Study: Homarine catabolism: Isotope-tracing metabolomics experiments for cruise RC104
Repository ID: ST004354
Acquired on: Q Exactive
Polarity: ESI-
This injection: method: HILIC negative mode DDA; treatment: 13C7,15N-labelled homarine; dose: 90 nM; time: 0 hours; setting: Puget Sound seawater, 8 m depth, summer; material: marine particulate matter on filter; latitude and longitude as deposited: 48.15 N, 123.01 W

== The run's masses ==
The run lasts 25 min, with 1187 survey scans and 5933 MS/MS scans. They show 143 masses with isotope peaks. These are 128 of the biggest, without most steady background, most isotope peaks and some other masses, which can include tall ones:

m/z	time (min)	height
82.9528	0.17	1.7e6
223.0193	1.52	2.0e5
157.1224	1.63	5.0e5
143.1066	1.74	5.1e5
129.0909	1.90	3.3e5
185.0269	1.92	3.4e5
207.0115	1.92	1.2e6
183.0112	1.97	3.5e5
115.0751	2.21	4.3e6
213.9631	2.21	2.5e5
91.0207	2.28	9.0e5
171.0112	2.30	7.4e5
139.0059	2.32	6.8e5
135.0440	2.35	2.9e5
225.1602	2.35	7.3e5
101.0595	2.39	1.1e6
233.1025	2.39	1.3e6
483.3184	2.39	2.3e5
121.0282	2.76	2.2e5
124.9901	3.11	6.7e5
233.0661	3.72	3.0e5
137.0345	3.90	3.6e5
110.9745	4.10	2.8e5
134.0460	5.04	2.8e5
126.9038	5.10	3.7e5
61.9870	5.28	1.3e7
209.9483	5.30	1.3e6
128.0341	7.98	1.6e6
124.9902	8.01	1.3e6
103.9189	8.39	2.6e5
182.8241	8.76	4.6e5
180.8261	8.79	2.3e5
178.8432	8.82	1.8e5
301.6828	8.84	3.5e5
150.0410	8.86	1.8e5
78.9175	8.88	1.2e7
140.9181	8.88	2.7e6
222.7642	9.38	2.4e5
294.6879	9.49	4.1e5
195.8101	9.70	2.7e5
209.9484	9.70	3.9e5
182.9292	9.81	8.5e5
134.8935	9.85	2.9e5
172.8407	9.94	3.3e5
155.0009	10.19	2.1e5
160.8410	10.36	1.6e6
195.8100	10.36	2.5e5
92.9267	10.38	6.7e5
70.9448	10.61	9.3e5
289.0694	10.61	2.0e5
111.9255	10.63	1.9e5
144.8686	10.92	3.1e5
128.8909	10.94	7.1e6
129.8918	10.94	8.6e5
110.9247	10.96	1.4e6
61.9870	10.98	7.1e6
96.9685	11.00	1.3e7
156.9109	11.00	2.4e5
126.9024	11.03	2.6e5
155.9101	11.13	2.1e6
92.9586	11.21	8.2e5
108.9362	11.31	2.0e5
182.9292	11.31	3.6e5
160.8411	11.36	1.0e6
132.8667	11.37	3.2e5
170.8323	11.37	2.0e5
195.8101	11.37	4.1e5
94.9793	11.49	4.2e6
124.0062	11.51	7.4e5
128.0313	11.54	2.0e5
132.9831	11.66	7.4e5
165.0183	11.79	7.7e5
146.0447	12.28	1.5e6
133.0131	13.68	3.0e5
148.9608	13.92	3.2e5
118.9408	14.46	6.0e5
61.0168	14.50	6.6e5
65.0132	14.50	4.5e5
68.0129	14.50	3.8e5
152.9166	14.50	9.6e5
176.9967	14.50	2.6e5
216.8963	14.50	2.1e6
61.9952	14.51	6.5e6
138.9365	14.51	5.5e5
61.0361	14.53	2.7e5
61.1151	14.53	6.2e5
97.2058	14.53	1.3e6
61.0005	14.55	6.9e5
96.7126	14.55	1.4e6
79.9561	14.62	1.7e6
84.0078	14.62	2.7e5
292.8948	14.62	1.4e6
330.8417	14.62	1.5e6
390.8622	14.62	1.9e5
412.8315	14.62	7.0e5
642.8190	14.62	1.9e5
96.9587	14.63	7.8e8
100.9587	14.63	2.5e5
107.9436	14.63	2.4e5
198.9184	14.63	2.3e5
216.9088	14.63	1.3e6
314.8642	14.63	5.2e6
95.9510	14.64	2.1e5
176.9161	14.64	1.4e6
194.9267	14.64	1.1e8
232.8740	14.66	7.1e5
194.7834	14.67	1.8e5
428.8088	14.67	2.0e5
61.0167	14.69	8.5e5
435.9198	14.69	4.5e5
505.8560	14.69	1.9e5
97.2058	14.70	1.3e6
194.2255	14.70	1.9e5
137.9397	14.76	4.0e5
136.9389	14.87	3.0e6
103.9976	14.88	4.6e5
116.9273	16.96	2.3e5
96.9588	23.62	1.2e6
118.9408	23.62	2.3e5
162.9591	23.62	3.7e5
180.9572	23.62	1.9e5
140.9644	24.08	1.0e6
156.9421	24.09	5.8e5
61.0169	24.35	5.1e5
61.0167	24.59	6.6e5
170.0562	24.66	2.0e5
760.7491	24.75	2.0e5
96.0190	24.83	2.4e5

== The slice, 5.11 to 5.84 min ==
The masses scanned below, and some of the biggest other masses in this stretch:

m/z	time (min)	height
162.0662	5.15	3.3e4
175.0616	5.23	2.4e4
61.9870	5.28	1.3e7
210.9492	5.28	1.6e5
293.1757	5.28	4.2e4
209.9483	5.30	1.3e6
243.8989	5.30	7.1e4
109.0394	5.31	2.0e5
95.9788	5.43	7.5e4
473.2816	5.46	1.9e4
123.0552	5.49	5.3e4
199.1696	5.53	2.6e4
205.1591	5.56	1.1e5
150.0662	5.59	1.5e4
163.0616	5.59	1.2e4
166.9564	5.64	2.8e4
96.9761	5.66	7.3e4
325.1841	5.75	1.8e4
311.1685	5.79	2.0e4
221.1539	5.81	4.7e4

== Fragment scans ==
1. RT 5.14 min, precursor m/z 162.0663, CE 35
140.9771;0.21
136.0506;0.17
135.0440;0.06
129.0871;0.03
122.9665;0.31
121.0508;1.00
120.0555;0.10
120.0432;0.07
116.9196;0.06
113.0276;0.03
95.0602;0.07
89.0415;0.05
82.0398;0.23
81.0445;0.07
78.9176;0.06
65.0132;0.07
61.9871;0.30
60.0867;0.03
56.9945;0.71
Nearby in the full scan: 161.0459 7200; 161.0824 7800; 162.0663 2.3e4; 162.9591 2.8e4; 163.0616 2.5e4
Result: Neutral losses: C2H2O to 120.0555. Low-mass fragments fit 121.0508 C4H9O4-. No confident formula. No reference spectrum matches.

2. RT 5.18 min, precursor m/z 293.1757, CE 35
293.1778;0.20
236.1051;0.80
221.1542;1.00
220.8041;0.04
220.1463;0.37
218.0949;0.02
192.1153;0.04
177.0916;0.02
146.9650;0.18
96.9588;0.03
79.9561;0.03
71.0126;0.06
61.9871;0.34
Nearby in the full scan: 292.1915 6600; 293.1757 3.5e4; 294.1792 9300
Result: Ion formula C17H25O4-; adduct and structure open. A better scan would help confirm this.

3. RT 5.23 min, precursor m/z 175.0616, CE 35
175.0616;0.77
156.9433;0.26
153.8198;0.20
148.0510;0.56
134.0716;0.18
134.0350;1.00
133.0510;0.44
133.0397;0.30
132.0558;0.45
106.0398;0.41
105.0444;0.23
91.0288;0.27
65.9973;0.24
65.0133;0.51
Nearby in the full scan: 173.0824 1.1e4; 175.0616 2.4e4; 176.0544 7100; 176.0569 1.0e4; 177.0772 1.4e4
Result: Tentative composition C7H11O5-. This ion alone may not settle the call. Some main peaks are unassigned, so the spectrum may be mixed.

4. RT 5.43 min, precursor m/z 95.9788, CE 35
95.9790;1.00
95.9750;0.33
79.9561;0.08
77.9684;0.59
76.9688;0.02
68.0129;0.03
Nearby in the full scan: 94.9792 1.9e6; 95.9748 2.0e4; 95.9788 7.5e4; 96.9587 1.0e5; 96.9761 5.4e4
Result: Reads as inorganic or metal-containing ion.

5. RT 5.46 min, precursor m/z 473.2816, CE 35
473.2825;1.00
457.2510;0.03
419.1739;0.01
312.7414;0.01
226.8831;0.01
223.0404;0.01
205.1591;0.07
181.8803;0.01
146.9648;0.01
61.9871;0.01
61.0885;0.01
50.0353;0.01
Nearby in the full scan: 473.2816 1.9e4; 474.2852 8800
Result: Tentative composition C28H42O4P-. A better scan would help confirm this.

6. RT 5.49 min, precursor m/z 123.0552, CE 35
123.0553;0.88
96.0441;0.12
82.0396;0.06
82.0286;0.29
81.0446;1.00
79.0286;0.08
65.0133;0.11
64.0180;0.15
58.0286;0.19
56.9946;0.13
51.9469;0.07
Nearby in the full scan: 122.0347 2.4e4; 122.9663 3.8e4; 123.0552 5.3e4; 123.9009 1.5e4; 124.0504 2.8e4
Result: Neutral losses: HCN to 96.0441, C2H2O to 81.0446. No confident formula. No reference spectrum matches.

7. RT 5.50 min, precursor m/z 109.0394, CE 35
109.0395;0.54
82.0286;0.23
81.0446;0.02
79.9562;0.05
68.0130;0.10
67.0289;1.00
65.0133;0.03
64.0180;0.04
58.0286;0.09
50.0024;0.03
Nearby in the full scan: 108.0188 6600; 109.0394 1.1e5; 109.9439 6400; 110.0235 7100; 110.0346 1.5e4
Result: Neutral losses: HCN to 82.0286, C2H2O to 67.0289. No confident formula. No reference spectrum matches.

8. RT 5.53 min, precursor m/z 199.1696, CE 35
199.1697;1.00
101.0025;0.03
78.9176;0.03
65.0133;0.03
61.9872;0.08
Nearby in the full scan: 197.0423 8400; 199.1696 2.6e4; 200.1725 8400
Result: Tentative composition C12H23O2-. A better scan would help confirm this.

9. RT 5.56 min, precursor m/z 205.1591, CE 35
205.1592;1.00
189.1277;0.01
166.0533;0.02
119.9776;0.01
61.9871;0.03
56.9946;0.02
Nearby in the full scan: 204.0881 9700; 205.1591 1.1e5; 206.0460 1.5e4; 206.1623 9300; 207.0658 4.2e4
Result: Tentative composition C14H21O-.

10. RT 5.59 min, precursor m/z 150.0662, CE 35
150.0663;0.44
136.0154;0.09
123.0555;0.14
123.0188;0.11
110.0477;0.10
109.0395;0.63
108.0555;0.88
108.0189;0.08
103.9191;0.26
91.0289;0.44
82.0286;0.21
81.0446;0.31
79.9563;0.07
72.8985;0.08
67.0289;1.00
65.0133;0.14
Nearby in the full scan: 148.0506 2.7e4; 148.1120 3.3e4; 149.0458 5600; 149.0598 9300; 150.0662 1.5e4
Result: Neutral losses: HCN to 123.0555, C2H2O to 108.0555. No confident formula. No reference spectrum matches.

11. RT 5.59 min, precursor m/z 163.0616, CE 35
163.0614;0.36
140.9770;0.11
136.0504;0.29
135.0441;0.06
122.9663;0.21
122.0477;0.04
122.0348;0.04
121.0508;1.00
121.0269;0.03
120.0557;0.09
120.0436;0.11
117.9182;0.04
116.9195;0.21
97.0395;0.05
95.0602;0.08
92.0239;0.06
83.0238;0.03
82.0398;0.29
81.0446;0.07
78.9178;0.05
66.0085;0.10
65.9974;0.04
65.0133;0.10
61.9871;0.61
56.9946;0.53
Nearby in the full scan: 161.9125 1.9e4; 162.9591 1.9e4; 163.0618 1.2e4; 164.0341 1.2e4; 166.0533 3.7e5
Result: Tentative composition C6H11O5-. This ion alone may not settle the call. Some main peaks are unassigned, so the spectrum may be mixed. The spectrum may be mixed.

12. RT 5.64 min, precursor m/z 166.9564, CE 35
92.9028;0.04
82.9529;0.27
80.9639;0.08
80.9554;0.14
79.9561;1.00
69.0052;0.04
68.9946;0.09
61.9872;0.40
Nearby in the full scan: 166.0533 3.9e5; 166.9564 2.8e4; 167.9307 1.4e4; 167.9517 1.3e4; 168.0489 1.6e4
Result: Reads as inorganic or metal-containing ion.

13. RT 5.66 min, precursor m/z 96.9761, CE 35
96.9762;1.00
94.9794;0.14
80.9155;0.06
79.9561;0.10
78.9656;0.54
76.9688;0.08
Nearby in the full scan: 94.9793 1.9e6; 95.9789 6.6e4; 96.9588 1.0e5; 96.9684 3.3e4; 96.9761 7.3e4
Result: Reads as inorganic or metal-containing ion. The spectrum may be mixed.

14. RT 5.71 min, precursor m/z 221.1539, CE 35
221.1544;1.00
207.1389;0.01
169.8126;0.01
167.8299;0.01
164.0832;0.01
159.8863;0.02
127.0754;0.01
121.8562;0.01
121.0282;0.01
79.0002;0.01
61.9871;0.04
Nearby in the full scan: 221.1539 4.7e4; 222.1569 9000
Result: Tentative composition C14H21O2-. A better scan would help confirm this.

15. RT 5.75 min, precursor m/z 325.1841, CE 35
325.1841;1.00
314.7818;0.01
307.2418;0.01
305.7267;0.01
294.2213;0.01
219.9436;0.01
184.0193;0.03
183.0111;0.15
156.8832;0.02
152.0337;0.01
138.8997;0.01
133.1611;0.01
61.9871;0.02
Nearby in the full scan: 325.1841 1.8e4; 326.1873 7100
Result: Tentative composition C18H29O3S-.

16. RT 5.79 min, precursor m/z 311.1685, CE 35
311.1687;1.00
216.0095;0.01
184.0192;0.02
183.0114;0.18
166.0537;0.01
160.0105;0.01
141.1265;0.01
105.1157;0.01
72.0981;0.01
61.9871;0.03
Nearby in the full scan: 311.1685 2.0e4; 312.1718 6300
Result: Ion formula C17H27O3S-; adduct and structure open. A better scan would help confirm this.

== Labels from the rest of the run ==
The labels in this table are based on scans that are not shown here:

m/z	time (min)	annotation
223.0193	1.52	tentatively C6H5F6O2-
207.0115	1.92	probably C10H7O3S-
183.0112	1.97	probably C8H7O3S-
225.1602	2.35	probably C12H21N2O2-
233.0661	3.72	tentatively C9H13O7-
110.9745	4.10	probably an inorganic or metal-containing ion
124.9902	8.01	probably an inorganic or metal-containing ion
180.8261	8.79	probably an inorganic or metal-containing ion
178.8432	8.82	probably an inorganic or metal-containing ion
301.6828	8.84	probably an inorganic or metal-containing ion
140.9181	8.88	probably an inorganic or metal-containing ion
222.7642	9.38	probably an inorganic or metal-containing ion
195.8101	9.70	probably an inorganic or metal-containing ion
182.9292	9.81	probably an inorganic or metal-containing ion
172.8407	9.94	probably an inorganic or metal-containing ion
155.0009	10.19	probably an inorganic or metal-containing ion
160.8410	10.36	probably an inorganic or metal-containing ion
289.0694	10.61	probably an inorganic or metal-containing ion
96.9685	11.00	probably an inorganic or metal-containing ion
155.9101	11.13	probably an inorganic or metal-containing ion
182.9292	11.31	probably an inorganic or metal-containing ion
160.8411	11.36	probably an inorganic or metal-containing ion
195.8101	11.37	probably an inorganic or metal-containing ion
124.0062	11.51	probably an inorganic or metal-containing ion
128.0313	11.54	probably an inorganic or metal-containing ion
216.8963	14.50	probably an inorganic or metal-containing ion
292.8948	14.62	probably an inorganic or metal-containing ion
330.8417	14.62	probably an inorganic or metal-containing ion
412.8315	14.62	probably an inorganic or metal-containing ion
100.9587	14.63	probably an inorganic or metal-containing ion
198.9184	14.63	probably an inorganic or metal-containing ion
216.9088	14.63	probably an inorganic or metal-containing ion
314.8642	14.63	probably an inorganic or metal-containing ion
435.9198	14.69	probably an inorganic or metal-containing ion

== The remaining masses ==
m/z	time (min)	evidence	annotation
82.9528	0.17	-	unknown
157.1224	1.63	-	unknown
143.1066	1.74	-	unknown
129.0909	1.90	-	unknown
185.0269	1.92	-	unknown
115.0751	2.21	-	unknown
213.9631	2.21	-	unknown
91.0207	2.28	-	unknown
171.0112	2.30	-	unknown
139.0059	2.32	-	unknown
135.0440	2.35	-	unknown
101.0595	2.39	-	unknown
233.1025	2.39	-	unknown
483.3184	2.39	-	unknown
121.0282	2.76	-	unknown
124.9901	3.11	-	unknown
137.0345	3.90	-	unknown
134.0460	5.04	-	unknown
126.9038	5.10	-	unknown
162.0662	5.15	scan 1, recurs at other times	unknown (perhaps background, or a peak's tail)
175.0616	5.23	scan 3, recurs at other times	tentatively C7H11O5- (the spectrum may be mixed) (perhaps background, or a peak's tail)
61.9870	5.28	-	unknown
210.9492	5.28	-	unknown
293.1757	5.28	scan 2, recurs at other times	probably C17H25O4- (perhaps background, or a peak's tail)
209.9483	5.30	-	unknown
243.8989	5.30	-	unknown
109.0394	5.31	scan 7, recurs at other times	unknown (perhaps background, or a peak's tail)
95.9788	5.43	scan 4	probably an inorganic or metal-containing ion
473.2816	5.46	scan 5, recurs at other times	tentatively C28H42O4P- (perhaps background, or a peak's tail)
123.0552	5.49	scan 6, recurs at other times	unknown (perhaps background, or a peak's tail)
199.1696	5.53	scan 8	tentatively C12H23O2-
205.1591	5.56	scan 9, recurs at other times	tentatively C14H21O- (perhaps background, or a peak's tail)
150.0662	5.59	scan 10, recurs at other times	unknown (perhaps background, or a peak's tail)
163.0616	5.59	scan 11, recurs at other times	tentatively C6H11O5- (the spectrum may be mixed) (perhaps background, or a peak's tail)
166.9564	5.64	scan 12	probably an inorganic or metal-containing ion
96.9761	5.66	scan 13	probably an inorganic or metal-containing ion
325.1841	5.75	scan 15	tentatively C18H29O3S-
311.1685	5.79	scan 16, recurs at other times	probably C17H27O3S- (perhaps background, or a peak's tail)
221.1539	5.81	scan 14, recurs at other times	tentatively C14H21O2- (perhaps background, or a peak's tail)
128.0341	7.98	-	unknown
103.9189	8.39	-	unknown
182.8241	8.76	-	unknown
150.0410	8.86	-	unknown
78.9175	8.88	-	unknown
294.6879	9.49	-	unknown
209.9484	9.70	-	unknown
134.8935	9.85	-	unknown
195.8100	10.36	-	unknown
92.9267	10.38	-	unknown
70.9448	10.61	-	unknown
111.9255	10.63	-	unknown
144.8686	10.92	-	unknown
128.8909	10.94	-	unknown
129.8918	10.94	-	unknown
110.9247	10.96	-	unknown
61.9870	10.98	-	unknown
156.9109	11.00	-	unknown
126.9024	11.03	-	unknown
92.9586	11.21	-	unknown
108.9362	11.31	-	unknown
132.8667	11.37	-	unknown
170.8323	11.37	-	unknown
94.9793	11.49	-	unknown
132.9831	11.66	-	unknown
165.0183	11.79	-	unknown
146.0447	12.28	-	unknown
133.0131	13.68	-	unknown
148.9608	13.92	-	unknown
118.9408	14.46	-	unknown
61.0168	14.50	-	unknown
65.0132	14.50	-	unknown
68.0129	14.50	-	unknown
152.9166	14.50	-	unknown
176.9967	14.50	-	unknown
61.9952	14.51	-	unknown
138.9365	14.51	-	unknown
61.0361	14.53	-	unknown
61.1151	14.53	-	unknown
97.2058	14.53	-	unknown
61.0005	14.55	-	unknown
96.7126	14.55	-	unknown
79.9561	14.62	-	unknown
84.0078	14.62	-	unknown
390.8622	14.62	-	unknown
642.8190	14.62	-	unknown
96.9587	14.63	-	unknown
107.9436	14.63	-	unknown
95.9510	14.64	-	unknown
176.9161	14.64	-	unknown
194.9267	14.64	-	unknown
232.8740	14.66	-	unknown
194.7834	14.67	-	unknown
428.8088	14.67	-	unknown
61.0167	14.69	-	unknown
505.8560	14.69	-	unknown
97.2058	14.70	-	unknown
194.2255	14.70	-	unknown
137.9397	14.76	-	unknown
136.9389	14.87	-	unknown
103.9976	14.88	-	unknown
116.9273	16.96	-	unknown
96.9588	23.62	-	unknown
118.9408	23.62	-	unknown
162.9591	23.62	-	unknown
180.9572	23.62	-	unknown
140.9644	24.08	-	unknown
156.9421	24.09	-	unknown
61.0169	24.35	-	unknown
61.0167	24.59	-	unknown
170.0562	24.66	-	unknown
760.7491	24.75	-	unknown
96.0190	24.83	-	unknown